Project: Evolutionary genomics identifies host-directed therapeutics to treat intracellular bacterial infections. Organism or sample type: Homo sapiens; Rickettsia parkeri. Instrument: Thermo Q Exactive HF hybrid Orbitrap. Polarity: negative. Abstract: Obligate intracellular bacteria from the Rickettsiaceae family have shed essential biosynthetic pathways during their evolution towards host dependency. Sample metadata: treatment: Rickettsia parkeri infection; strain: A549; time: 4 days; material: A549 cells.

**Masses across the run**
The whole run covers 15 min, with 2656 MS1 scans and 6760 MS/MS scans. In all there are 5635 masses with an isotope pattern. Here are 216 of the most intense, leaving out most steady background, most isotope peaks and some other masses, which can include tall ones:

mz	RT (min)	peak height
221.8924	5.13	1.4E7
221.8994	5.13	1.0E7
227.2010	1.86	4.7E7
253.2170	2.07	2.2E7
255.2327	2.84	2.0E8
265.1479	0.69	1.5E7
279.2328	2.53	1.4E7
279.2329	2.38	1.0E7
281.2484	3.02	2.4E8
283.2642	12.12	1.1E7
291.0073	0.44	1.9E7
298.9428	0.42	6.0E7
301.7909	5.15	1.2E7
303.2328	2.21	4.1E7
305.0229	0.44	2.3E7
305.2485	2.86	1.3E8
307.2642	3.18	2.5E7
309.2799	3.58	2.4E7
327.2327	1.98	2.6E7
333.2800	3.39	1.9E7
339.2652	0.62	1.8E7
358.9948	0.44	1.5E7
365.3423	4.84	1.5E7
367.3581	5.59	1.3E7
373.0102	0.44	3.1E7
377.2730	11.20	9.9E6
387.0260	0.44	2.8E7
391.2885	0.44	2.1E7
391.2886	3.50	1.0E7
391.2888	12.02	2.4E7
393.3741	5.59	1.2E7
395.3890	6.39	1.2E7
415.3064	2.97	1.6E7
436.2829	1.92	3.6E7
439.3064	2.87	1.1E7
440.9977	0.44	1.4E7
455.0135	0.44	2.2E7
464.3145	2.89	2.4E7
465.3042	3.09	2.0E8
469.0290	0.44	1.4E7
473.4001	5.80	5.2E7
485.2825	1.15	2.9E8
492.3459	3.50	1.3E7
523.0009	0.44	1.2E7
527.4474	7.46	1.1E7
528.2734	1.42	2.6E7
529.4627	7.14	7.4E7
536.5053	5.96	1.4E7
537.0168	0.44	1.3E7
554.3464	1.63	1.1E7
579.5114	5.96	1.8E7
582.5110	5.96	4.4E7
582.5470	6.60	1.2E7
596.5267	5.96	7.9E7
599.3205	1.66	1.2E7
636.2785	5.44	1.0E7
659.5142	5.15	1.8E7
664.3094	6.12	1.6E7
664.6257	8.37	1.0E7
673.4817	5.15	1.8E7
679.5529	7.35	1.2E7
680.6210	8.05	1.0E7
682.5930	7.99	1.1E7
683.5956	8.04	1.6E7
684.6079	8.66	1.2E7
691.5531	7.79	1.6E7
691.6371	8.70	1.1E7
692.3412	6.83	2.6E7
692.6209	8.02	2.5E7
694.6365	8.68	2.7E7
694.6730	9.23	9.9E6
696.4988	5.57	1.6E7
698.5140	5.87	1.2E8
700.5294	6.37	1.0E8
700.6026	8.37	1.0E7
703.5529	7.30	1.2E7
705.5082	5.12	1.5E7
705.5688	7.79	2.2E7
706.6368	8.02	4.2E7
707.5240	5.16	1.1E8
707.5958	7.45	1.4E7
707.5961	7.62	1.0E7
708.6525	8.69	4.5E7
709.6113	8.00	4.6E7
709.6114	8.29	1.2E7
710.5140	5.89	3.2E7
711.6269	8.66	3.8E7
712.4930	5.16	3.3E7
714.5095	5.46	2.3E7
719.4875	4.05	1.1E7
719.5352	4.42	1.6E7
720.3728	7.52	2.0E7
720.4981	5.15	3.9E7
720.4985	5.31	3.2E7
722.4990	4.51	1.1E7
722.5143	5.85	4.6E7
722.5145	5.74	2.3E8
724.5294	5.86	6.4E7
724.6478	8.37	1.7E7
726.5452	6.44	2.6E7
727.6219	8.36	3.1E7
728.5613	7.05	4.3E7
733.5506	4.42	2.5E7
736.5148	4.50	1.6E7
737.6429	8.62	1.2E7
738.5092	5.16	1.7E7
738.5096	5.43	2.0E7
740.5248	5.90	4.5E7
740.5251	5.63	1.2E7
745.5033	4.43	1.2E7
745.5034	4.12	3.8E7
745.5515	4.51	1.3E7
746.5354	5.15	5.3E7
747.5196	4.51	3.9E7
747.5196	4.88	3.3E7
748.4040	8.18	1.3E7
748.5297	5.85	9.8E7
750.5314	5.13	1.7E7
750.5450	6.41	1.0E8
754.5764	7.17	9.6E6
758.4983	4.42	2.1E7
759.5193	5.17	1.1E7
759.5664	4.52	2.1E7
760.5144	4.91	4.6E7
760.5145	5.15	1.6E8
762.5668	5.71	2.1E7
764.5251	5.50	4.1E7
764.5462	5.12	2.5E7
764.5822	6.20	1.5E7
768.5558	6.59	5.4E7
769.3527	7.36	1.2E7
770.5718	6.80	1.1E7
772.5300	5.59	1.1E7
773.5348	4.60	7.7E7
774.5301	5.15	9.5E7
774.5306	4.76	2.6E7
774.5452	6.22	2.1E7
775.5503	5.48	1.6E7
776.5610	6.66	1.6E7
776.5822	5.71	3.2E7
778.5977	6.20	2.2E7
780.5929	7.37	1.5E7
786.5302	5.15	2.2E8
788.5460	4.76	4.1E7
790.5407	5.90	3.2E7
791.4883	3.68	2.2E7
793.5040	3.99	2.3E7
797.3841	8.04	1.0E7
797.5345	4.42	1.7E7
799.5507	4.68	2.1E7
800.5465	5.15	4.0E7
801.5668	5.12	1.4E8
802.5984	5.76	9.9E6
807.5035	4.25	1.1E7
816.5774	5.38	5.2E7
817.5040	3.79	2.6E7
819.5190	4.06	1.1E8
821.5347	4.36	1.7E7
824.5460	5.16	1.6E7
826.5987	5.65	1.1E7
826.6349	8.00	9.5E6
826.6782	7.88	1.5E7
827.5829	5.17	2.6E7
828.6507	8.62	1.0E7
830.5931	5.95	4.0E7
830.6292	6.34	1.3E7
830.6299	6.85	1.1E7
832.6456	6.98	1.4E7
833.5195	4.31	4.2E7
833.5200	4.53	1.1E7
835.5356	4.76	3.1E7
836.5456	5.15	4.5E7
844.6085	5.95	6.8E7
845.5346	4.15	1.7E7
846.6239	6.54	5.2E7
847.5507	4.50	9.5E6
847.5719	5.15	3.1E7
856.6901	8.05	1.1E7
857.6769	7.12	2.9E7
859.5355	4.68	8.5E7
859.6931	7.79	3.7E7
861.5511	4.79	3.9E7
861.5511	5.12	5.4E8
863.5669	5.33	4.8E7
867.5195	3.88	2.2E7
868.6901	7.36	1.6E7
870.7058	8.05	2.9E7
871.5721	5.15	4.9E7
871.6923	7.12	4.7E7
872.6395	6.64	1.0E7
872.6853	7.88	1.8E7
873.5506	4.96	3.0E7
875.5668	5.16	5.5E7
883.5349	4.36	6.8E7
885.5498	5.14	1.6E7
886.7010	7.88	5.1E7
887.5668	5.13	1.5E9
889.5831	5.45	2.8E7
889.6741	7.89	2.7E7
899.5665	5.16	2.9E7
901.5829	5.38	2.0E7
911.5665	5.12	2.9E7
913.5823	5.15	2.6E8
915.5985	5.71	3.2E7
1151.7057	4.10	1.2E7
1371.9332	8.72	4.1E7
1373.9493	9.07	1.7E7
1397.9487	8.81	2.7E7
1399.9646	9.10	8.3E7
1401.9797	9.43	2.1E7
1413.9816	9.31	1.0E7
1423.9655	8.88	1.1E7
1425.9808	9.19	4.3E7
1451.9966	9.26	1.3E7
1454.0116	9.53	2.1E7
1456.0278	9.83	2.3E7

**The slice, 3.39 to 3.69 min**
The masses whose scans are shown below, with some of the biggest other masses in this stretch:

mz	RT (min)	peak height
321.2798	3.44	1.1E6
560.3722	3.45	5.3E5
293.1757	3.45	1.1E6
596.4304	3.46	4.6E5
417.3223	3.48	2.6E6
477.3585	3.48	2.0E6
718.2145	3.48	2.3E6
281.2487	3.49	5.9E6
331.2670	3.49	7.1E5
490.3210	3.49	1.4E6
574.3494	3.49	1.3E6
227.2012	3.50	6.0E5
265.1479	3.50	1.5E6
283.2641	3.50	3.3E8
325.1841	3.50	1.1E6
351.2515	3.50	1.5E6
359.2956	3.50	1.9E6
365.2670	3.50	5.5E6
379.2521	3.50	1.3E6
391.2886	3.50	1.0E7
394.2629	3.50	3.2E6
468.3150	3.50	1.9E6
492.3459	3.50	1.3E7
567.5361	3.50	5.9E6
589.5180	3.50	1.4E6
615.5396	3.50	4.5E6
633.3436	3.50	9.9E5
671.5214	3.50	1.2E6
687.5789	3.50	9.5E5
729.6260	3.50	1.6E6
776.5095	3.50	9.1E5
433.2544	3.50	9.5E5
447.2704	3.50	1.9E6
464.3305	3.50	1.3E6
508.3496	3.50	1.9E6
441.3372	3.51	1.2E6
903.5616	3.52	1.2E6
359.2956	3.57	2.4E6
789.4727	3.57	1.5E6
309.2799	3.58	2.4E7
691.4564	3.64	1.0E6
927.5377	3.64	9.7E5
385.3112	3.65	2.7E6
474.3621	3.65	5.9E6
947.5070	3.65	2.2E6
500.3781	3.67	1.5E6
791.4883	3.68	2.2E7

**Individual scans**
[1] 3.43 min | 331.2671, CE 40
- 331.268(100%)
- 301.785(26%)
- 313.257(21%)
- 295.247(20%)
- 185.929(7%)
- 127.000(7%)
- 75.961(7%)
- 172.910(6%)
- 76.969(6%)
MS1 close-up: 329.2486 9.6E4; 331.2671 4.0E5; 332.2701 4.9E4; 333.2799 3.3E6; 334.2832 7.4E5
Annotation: The ion is C19H37O4-. What was isolated is the M+2 isotope of that ion.

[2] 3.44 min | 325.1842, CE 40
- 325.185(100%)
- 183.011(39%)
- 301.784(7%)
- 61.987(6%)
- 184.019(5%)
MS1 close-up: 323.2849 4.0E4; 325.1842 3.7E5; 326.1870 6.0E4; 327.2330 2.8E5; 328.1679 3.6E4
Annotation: The ion is C18H29O3S-. Likely class: Benzene and substituted derivatives.
Fragment ions:
- 183.011: C8H7O3S-
- 184.019: C8H8O3S-•
- 325.185: C18H29O3S- precursor

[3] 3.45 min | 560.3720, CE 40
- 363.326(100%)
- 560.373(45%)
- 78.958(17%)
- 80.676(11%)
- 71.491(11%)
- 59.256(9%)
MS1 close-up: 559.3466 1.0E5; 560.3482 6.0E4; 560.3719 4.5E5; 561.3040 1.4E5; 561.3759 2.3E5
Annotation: Tentatively the lipid LPE 24:2 (C29H56NO7P, [M-H]-).
Fragment ions:
- 363.326: C24H43O2-
- 560.373: C29H55NO7P- precursor

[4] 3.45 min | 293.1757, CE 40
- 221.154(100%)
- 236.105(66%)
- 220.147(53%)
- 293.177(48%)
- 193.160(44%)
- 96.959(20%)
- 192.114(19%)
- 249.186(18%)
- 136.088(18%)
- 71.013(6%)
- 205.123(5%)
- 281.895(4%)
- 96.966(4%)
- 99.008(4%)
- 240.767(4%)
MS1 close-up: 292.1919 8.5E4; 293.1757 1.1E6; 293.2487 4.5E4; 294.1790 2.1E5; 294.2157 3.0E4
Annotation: Precursor ion composition C17H25O4-; no structure assigned.
Fragment ions:
- 71.013: C3H3O2-
- 136.088: C9H12O-•
- 192.114: C12H16O2-•
- 193.160: C13H21O-
- 205.123: C13H17O2-
- 220.147: C14H20O2-•
- 221.154: C14H21O2-
- 236.105: C13H16O4-•
- 249.186: C16H25O2-
- 293.177: C17H25O4- precursor

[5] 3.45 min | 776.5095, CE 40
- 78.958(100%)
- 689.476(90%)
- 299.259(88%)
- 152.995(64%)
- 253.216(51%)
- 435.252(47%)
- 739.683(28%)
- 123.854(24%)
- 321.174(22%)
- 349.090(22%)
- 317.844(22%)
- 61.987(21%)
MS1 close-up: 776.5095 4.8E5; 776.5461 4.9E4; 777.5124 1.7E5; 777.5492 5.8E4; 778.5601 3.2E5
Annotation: The ion is C40H75NO11P-. Likely class: Glycerophospholipids.
Fragment ions:
- 152.995: C3H6O5P-
- 299.259: C18H35O3-
- 321.174: C21H23NO2-•
- 349.090: C10H22O11P-
- 435.252: C21H40O7P-
- 689.476: C37H70O9P-

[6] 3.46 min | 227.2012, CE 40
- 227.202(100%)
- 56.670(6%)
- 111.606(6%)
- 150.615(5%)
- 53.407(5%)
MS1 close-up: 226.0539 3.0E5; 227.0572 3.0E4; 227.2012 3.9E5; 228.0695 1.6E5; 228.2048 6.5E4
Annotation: The ion is C14H27O2-. Possibly formed in the source.

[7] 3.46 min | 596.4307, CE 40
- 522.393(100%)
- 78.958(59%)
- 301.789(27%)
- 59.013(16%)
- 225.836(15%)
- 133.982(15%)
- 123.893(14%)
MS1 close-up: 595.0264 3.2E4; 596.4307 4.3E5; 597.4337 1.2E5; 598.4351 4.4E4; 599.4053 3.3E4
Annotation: C30H63NO8P-; most likely C28H60NO6P as [M+CH3COO]-. No structure assigned. Likely class: Glycerophospholipids. This scan alone may not settle the call.
Chance of each structure for C28H60NO6P [M+CH3COO]-:
- CCCCCCCCCCCCCCCCCCOCC(COP(=O)([O-])OCC[N+](C)(C)C)OCC, p=8%
- CC(C)CCCC(C)CCCC(C)CCCC(C)CCC(OP(=O)([O-])OCC[N+](C)(C)C)C(O)CO, p=4%
- none of these, p=88%
Fragment ions:
- 78.958: O3P-
- 522.393: C27H57NO6P-

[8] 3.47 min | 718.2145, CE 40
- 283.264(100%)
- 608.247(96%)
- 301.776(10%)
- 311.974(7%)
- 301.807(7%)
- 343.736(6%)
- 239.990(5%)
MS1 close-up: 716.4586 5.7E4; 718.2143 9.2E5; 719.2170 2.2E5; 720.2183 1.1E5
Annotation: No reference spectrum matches. Tentative formulas, best first: C29H40N3O16S- 0.65. If right, neutral C29H41N3O16S, [M-H]-.

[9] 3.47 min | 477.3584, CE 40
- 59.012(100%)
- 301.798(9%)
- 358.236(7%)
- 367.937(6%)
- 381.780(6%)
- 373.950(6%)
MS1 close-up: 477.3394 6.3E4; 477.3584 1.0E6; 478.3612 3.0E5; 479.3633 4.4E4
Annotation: Tentative composition C29H49O5-. This scan alone may not settle the call.

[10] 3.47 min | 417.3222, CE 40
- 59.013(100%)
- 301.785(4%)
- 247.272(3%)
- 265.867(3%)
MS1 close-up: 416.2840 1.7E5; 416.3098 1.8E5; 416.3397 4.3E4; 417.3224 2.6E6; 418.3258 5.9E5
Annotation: Tentative composition C23H45O6-.

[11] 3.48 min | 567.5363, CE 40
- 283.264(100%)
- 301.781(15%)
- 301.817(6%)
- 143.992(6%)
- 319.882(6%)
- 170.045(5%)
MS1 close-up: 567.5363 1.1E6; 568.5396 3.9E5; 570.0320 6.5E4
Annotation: The ion is C36H71O4-.
Fragment ions:
- 283.264: C18H35O2-

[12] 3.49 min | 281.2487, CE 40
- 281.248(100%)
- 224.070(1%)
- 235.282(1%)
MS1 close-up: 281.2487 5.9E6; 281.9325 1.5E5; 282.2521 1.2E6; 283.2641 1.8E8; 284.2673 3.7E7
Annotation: Tentative composition C18H33O2-. This scan alone may not settle the call.

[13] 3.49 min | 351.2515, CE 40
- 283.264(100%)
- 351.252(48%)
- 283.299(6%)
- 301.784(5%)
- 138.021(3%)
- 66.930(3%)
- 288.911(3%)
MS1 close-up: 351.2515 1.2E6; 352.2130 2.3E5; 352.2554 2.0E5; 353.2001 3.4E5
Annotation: The ion is C19H36NaO4-. Likely class: Fatty Acyls. Another ion of the same compound would help confirm this.
Fragment ions:
- 283.264: C18H35O2-
- 351.252: C19H36NaO4- precursor

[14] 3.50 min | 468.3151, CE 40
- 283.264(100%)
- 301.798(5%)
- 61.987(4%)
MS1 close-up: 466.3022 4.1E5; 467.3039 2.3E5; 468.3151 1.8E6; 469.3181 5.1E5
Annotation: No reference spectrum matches. Tentative formulas, best first: C26H46NO4S- 0.29.

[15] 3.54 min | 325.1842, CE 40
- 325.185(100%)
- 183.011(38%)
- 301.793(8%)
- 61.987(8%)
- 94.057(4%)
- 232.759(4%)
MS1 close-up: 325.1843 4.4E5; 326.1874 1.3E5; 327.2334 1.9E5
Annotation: The ion is C18H29O3S-. Likely class: Benzene and substituted derivatives.
Fragment ions:
- 183.011: C8H7O3S-
- 325.185: C18H29O3S- precursor

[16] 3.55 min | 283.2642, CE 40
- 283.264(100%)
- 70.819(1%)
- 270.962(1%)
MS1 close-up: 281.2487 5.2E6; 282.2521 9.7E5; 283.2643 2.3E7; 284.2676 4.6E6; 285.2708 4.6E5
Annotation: The ion is C18H35O2-. Possibly formed in the source.

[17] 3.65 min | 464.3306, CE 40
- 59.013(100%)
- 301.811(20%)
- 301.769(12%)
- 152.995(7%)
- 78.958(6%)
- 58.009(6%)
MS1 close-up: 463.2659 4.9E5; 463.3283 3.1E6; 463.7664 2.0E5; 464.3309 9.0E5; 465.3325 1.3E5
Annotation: Tentative composition C24H47O8-. What was isolated is the M+1 isotope of that ion.

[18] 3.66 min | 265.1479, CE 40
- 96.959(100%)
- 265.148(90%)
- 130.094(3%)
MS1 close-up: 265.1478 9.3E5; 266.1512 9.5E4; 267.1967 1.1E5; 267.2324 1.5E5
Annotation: Tentative composition C12H25O4S-.
Fragment ions:
- 96.959: HO4S-
- 265.148: C12H25O4S- precursor

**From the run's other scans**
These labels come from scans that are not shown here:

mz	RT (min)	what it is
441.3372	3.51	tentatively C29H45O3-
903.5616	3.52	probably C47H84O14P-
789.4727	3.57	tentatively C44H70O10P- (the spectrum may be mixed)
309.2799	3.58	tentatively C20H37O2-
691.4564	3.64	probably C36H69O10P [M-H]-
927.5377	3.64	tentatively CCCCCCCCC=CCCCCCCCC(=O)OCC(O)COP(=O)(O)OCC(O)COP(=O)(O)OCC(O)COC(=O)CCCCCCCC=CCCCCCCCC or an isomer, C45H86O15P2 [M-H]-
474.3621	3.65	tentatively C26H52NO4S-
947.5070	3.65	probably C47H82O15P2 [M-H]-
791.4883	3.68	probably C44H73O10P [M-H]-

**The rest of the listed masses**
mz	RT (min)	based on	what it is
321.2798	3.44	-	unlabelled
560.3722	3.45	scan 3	tentatively LPE 24:2, C29H56NO7P [M-H]-
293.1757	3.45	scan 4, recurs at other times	C17H25O4- (perhaps background, or a peak's tail)
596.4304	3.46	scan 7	probably C28H60NO6P [M+CH3COO]-
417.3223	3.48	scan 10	tentatively C23H45O6-
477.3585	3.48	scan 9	tentatively C29H49O5-
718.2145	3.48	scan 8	unlabelled
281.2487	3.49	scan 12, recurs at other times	tentatively C18H33O2- (perhaps background, or a peak's tail)
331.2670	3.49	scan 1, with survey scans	probably an isotope peak of 329.2697
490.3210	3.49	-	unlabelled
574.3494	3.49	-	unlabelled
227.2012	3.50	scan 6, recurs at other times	probably C14H27O2- (perhaps background, or a peak's tail)
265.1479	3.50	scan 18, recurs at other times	tentatively C12H25O4S- (perhaps background, or a peak's tail)
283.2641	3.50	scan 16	probably C18H35O2-, which with 351.2515, 365.2670, 567.5361 and 589.5180 fits [M-H]- of C18H36O2
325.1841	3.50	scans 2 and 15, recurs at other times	C18H29O3S- (perhaps background, or a peak's tail)
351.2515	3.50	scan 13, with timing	probably [M-H+HCOONa]- of the molecule that gives 283.2641 (C18H36O2)
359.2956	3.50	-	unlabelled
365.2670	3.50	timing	probably [M-H+CH3COONa]- of the molecule that gives 283.2641 (C18H36O2)
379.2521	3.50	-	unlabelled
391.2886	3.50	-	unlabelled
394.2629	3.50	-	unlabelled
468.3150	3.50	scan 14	unlabelled
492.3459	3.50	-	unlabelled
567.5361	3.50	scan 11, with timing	probably [2M-H]- of the molecule that gives 283.2641 (C18H36O2)
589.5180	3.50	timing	probably [2M+Na-2H]- of the molecule that gives 283.2641 (C18H36O2)
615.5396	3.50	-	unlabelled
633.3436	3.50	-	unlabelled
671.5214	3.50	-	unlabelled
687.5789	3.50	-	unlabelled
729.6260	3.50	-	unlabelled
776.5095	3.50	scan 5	C40H75NO11P-
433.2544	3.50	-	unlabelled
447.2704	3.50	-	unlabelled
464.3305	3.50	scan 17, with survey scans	probably an isotope peak of 463.3282
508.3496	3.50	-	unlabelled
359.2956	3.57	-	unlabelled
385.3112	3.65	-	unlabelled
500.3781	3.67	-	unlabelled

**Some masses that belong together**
- At 3.50 min, 5 masses probably come from one molecule, C18H36O2: 283.2641 [M-H]-, 351.2515 [M-H+HCOONa]-, 365.2670 [M-H+CH3COONa]-, 567.5361 [2M-H]- and 589.5180 [2M+Na-2H]-.